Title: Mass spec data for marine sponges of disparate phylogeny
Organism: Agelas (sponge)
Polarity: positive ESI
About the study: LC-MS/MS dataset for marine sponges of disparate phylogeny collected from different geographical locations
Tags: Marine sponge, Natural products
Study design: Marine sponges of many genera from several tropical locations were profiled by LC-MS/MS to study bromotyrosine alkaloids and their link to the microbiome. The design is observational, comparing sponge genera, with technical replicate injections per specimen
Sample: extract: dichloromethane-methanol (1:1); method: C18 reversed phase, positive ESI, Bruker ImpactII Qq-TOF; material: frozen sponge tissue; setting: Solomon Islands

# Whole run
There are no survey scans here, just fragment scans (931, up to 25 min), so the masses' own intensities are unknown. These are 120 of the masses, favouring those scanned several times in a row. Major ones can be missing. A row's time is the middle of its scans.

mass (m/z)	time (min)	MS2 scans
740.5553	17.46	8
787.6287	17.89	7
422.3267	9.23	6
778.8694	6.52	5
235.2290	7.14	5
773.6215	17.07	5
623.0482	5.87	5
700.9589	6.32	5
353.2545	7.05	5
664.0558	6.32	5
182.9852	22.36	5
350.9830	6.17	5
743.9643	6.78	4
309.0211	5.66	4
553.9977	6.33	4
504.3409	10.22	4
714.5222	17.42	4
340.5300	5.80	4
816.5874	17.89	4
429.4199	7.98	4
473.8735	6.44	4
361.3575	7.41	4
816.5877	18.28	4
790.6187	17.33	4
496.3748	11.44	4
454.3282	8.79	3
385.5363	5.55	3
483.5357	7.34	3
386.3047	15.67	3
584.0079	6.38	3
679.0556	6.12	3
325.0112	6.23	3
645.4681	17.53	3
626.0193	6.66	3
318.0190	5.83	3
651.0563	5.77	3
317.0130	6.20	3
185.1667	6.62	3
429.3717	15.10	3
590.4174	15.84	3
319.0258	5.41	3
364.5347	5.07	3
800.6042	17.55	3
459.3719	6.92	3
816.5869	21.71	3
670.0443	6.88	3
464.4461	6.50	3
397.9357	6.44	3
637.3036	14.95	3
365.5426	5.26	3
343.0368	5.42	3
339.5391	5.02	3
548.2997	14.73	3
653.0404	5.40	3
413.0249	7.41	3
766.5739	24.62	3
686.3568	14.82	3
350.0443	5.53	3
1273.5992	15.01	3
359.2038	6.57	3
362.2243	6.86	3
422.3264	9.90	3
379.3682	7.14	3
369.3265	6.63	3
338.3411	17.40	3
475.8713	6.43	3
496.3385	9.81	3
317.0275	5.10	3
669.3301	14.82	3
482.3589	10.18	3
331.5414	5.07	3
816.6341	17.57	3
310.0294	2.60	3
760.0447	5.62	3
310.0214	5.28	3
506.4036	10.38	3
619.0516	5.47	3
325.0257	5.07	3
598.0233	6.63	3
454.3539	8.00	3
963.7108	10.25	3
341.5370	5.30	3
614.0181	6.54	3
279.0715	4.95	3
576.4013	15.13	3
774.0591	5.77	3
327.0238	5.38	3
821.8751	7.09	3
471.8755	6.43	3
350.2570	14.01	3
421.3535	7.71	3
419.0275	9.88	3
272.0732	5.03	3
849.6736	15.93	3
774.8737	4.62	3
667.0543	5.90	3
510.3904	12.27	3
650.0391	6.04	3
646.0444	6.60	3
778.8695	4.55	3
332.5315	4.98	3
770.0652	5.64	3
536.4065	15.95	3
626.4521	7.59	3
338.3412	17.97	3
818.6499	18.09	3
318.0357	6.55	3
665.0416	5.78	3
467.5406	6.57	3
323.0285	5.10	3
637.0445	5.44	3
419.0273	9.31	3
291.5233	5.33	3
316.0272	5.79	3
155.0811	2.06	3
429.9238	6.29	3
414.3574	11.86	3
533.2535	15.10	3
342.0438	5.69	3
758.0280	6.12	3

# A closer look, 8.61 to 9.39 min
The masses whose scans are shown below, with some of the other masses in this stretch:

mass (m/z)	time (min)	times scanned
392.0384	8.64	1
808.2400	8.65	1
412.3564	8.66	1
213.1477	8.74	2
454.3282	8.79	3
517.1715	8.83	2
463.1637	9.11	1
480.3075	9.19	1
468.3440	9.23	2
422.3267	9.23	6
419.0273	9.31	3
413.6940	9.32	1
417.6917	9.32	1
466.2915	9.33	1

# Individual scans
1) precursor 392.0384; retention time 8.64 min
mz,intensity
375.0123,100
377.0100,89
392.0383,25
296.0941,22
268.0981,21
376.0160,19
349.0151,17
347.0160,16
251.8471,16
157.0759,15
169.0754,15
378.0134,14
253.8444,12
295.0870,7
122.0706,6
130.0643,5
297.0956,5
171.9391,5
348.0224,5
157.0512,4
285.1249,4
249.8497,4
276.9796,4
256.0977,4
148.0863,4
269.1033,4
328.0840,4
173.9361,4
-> C20H15BrN3O+; most likely C20H14BrN3O as [M+H]+. No structure assigned. (p = 0.74).
Fragment ions: m/z 122.0706 C6H8N3+; m/z 130.0643 C9H8N+; m/z 148.0863 C8H10N3+; m/z 157.0759 C10H9N2+; m/z 169.0754 C11H9N2+; m/z 268.0981 C19H12N2+•; m/z 296.0941 C20H12N2O+•; m/z 347.0160 C19H12BrN2+ loss of CH3NO; m/z 375.0123 C20H12BrN2O+ loss of NH3; m/z 392.0383 C20H15BrN3O+ (precursor)

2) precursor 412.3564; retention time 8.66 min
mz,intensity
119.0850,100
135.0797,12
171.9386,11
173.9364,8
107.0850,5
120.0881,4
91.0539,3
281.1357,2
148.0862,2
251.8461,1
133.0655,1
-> The ion is C28H46NO+. (p = 0.99).
Fragment ions: m/z 107.0850 C8H11+; m/z 119.0850 C9H11+; m/z 135.0797 C9H11O+

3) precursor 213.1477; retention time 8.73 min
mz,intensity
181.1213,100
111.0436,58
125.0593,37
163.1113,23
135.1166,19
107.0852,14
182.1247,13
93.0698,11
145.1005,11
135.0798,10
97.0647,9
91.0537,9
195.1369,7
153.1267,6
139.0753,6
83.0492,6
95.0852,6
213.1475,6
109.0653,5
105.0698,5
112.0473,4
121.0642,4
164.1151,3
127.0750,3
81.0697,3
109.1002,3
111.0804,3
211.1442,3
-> The ion is C12H21O3+. (p = 1.00).
Fragment ions: m/z 83.0492 C5H7O+; m/z 91.0537 C7H7+; m/z 93.0698 C7H9+; m/z 95.0852 C7H11+; m/z 97.0647 C6H9O+; m/z 105.0698 C8H9+; m/z 107.0852 C8H11+; m/z 109.0653 C7H9O+; m/z 111.0436 C6H7O2+; m/z 125.0593 C7H9O2+ loss of C5H12O; m/z 135.0798 C9H11O+; m/z 135.1166 C10H15+ loss of C2H6O3; m/z 139.0753 C8H11O2+ loss of C4H10O; m/z 145.1005 C11H13+; m/z 153.1267 C10H17O+ loss of C2H4O2; m/z 163.1113 C11H15O+; m/z 181.1213 C11H17O2+ loss of CH4O; m/z 195.1369 C12H19O2+ loss of H2O

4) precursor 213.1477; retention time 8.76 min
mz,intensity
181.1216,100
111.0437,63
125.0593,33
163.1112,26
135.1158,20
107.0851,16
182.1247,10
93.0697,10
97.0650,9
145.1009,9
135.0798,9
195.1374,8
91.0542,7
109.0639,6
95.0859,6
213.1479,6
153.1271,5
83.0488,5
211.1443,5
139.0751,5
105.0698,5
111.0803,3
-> The ion is C12H21O3+. (p = 1.00).
Fragment ions: m/z 83.0488 C5H7O+; m/z 91.0542 C7H7+; m/z 93.0697 C7H9+; m/z 95.0859 C7H11+; m/z 97.0650 C6H9O+; m/z 105.0698 C8H9+; m/z 107.0851 C8H11+; m/z 109.0639 C7H9O+; m/z 111.0437 C6H7O2+; m/z 125.0593 C7H9O2+ loss of C5H12O; m/z 135.0798 C9H11O+; m/z 135.1158 C10H15+ loss of C2H6O3; m/z 139.0751 C8H11O2+ loss of C4H10O; m/z 145.1009 C11H13+; m/z 153.1271 C10H17O+ loss of C2H4O2; m/z 163.1112 C11H15O+; m/z 181.1216 C11H17O2+ loss of CH4O; m/z 195.1374 C12H19O2+ loss of H2O

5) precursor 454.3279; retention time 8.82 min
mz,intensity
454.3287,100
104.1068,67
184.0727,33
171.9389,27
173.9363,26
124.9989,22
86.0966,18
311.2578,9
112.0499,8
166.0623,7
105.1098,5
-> Probably LPC O-14:0, C22H48NO6P, as [M+H]+. (p = 0.76).
Fragment ions: m/z 86.0966 C5H12N+; m/z 104.1068 C5H14NO+; m/z 124.9989 C2H6O4P+; m/z 166.0623 C5H13NO3P+; m/z 184.0727 C5H15NO4P+; m/z 311.2578 C19H35O3+; m/z 454.3287 C22H49NO6P+ (precursor)

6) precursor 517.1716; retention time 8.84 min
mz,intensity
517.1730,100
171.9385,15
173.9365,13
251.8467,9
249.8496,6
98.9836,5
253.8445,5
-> Tentative composition C24H27N6NaO4P+. This scan alone may not settle the call.

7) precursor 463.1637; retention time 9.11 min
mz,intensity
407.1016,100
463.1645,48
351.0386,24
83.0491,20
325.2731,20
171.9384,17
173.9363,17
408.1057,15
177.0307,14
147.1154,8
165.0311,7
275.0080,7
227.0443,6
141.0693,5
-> C20H33O8P2+; most likely C20H32O8P2 as [M+H]+. No structure assigned. (p = 0.72).
Candidates for C20H32O8P2 [M+H]+, with the chance of each: COP1(=O)OCC2(CO1)COP(=O)(Oc1ccc(C(C)(C)C)cc1C(C)(C)C)OC2 (in silico) (16%); other (84%)
Fragment ions: m/z 83.0491 C5H7O+; m/z 141.0693 C11H9+; m/z 165.0311 C5H10O4P+; m/z 177.0307 C6H10O4P+; m/z 275.0080 C6H13O8P2+; m/z 351.0386 C12H17O8P2+; m/z 407.1016 C16H25O8P2+ loss of C4H8; m/z 463.1645 C20H33O8P2+ (precursor)

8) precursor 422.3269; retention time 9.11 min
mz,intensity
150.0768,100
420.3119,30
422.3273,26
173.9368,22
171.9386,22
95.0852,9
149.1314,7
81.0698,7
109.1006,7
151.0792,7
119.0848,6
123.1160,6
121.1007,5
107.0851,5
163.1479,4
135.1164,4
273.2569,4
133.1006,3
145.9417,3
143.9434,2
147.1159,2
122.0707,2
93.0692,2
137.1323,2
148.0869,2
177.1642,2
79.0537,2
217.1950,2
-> [M]+ of C26H40N5. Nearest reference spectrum Agelasine E, C=C1CCCC(C)(C)C1CCC(C)=CCCC(C)=CCn1c[n+](C)c2ncnc(N)c21; the fit is partial, so an isomer is as likely. Class: Lipids and lipid-like molecules > Prenol lipids.
Fragment ions: m/z 79.0537 C6H7+; m/z 81.0698 C6H9+; m/z 93.0692 C7H9+; m/z 95.0852 C7H11+; m/z 107.0851 C8H11+; m/z 109.1006 C8H13+; m/z 119.0848 C9H11+; m/z 121.1007 C9H13+; m/z 123.1160 C9H15+; m/z 133.1006 C10H13+; m/z 135.1164 C10H15+; m/z 149.1314 C11H17+; m/z 150.0768 C6H8N5+; m/z 163.1479 C12H19+; m/z 422.3273 C26H40N5+ (precursor)

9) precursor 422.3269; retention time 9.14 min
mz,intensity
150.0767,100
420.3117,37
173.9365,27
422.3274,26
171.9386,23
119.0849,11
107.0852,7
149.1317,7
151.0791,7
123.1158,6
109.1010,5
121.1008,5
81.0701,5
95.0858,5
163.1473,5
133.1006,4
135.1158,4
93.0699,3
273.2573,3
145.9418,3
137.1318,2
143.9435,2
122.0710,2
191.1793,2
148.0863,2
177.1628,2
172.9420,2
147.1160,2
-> Formula C26H40N5, ion [M]+. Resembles Agelasine E (C(CC=C(C)CCC1C(=C)CCCC1(C)C)C(C)=CCn1c[n+](C)c2ncnc(N)c21) but not peak for peak; possibly an isomer. Compound class: Lipids and lipid-like molecules > Prenol lipids.
Fragment ions: m/z 81.0701 C6H9+; m/z 93.0699 C7H9+; m/z 95.0858 C7H11+; m/z 107.0852 C8H11+; m/z 109.1010 C8H13+; m/z 119.0849 C9H11+; m/z 121.1008 C9H13+; m/z 123.1158 C9H15+; m/z 133.1006 C10H13+; m/z 135.1158 C10H15+; m/z 149.1317 C11H17+; m/z 150.0767 C6H8N5+; m/z 163.1473 C12H19+; m/z 422.3274 C26H40N5+ (precursor)

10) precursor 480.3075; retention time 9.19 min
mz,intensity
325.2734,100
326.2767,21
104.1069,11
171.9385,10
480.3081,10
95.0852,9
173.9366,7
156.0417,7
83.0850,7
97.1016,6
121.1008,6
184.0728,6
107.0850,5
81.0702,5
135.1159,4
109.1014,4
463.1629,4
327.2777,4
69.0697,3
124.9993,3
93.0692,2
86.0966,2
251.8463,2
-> C23H47NO7P+; most likely C23H46NO7P as [M+H]+. No structure assigned. (p = 0.95). Likely class: Glycerophospholipids.
Candidates for C23H46NO7P [M+H]+, with the chance of each: CCCCCCCC=CCCCCCCCC(=O)OCC(O)COP(=O)(O)OCCNC (in silico) (15%); CCCCCCC1CC1CCCCCCCC(=O)OCC(O)COP(=O)(O)OCCNC (in silico) (4%); other (81%)
Fragment ions: m/z 81.0702 C6H9+; m/z 83.0850 C6H11+; m/z 95.0852 C7H11+; m/z 97.1016 C7H13+; m/z 104.1069 C5H14NO+; m/z 107.0850 C8H11+; m/z 109.1014 C8H13+; m/z 121.1008 C9H13+; m/z 135.1159 C10H15+; m/z 156.0417 C3H11NO4P+; m/z 184.0728 C5H15NO4P+; m/z 325.2734 C20H37O3+; m/z 480.3081 C23H47NO7P+ (precursor)

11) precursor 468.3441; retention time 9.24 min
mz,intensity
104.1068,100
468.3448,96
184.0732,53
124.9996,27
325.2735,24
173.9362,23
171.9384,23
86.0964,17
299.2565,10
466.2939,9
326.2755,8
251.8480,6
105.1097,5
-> Probably LPC O-15:0, C23H50NO6P, as [M+H]+. (p = 0.79).
Fragment ions: m/z 86.0964 C5H12N+; m/z 104.1068 C5H14NO+; m/z 124.9996 C2H6O4P+; m/z 184.0732 C5H15NO4P+; m/z 299.2565 C18H35O3+; m/z 325.2735 C20H37O3+; m/z 468.3448 C23H51NO6P+ (precursor)

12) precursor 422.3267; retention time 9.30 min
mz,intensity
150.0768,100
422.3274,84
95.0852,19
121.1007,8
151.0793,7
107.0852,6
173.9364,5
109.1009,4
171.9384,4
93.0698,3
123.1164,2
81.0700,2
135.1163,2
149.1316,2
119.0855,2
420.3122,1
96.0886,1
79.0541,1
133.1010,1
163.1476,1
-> C26H40N5+; most likely C26H40N5 as [M]+. No structure assigned. (p = 0.97).
Candidates for C26H40N5 [M]+, with the chance of each: CC(=CC[n+]1cn(C)c2ncnc(N)c21)CCC1(C)C(C)CCC2(C)C(C)=CCCC21 (17%); CC(=CCn1c[n+](C)c2ncnc(N)c21)CCC1(C)C2=CCCC(C)(C)C2CCC1C (13%); CC(=CCn1c[n+](C)c2c(N)ncnc21)CCC1(C)C(C)CCC2(C)C(C)=CCCC21 (12%); agelasine D, C=C1CCC2C(C)(C)CCCC2(C)C1CCC(C)=CCn1c[n+](C)c2ncnc(N)c21 (7%); CC(=CC[N+]1=CN(C)c2nncc(N)c21)CCC1(C)C2=CCCC(C)(C)C2CCC1C (7%); other (44%)
Fragment ions: m/z 95.0852 C7H11+; m/z 107.0852 C8H11+; m/z 109.1009 C8H13+; m/z 121.1007 C9H13+; m/z 150.0768 C6H8N5+; m/z 422.3274 C26H40N5+ (precursor)

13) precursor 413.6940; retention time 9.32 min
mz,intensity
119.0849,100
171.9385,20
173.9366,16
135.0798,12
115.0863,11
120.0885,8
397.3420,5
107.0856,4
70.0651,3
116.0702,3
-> Small ions: 119.0849 C9H11+, 115.0863 C5H11N2O+.

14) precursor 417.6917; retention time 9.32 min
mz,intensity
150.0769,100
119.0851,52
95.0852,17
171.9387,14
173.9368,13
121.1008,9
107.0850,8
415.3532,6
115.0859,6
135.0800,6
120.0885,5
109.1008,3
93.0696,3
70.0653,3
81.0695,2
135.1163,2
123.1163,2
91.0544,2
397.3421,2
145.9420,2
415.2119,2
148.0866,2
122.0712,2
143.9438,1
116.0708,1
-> Small ions: 150.0769 C6H8N5+, 135.0800 C9H11O+, 121.1008 C9H13+, 119.0851 C9H11+, 115.0859 C5H11N2O+, 107.0850 C8H11+, 95.0852 C7H11+.

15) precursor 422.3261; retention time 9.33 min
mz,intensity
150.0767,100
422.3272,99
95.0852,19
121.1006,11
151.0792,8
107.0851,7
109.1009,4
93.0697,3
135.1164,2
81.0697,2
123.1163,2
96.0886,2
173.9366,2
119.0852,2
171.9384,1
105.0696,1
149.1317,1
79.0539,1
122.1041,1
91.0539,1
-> C26H40N5+; most likely C26H40N5 as [M]+. No structure assigned. (p = 0.97).
Candidates for C26H40N5 [M]+, with the chance of each: CC(=CC[n+]1cn(C)c2ncnc(N)c21)CCC1(C)C(C)CCC2(C)C(C)=CCCC21 (17%); CC(=CCn1c[n+](C)c2ncnc(N)c21)CCC1(C)C2=CCCC(C)(C)C2CCC1C (13%); CC(=CCn1c[n+](C)c2c(N)ncnc21)CCC1(C)C(C)CCC2(C)C(C)=CCCC21 (12%); agelasine D, C=C1CCC2C(C)(C)CCCC2(C)C1CCC(C)=CCn1c[n+](C)c2ncnc(N)c21 (7%); CC(=CC[N+]1=CN(C)c2nncc(N)c21)CCC1(C)C2=CCCC(C)(C)C2CCC1C (7%); other (44%)
Fragment ions: m/z 95.0852 C7H11+; m/z 107.0851 C8H11+; m/z 109.1009 C8H13+; m/z 121.1006 C9H13+; m/z 150.0767 C6H8N5+; m/z 422.3272 C26H40N5+ (precursor)

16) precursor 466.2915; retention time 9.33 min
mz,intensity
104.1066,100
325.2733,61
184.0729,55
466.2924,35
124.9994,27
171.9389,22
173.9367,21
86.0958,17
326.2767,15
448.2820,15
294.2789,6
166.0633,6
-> The ion is C22H45NO7P+. (p = 1.00). Likely class: Glycerophospholipids.
Fragment ions: m/z 86.0958 C5H12N+; m/z 104.1066 C5H14NO+; m/z 124.9994 C2H6O4P+; m/z 166.0633 C5H13NO3P+; m/z 184.0729 C5H15NO4P+; m/z 294.2789 C19H36NO+; m/z 325.2733 C20H37O3+; m/z 448.2820 C22H43NO6P+ loss of H2O; m/z 466.2924 C22H45NO7P+ (precursor)

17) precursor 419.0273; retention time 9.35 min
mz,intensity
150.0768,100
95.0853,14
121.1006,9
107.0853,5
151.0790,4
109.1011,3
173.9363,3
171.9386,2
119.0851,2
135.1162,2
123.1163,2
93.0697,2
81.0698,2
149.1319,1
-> Small ions: 121.1006 C9H13+, 95.0853 C7H11+.

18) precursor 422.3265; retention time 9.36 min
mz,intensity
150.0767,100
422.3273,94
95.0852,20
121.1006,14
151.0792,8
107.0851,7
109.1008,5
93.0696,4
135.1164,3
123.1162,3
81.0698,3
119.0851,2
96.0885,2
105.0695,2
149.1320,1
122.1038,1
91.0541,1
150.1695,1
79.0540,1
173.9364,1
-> C26H40N5+; most likely C26H40N5 as [M]+. No structure assigned. (p = 0.97).
Candidates for C26H40N5 [M]+, with the chance of each: CC(=CC[n+]1cn(C)c2ncnc(N)c21)CCC1(C)C(C)CCC2(C)C(C)=CCCC21 (17%); CC(=CCn1c[n+](C)c2ncnc(N)c21)CCC1(C)C2=CCCC(C)(C)C2CCC1C (13%); CC(=CCn1c[n+](C)c2c(N)ncnc21)CCC1(C)C(C)CCC2(C)C(C)=CCCC21 (12%); agelasine D, C=C1CCC2C(C)(C)CCCC2(C)C1CCC(C)=CCn1c[n+](C)c2ncnc(N)c21 (7%); CC(=CC[N+]1=CN(C)c2nncc(N)c21)CCC1(C)C2=CCCC(C)(C)C2CCC1C (7%); other (44%)
Fragment ions: m/z 93.0696 C7H9+; m/z 95.0852 C7H11+; m/z 107.0851 C8H11+; m/z 109.1008 C8H13+; m/z 121.1006 C9H13+; m/z 150.0767 C6H8N5+; m/z 422.3273 C26H40N5+ (precursor)

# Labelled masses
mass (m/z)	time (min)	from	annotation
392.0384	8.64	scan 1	probably C20H14BrN3O [M+H]+
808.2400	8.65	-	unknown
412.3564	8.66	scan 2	C28H46NO+
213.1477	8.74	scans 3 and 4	C12H21O3+
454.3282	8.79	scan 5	likely LPC O-14:0, C22H48NO6P [M+H]+
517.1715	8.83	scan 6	tentatively C24H27N6NaO4P+
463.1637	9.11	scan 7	probably C20H32O8P2 [M+H]+
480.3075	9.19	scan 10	probably C23H46NO7P [M+H]+
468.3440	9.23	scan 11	likely LPC O-15:0, C23H50NO6P [M+H]+
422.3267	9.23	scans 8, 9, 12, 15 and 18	tentatively Agelasine E or an isomer, C26H40N5 [M]+
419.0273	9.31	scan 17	unknown
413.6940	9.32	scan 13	unknown
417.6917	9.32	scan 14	unknown
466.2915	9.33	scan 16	C22H45NO7P+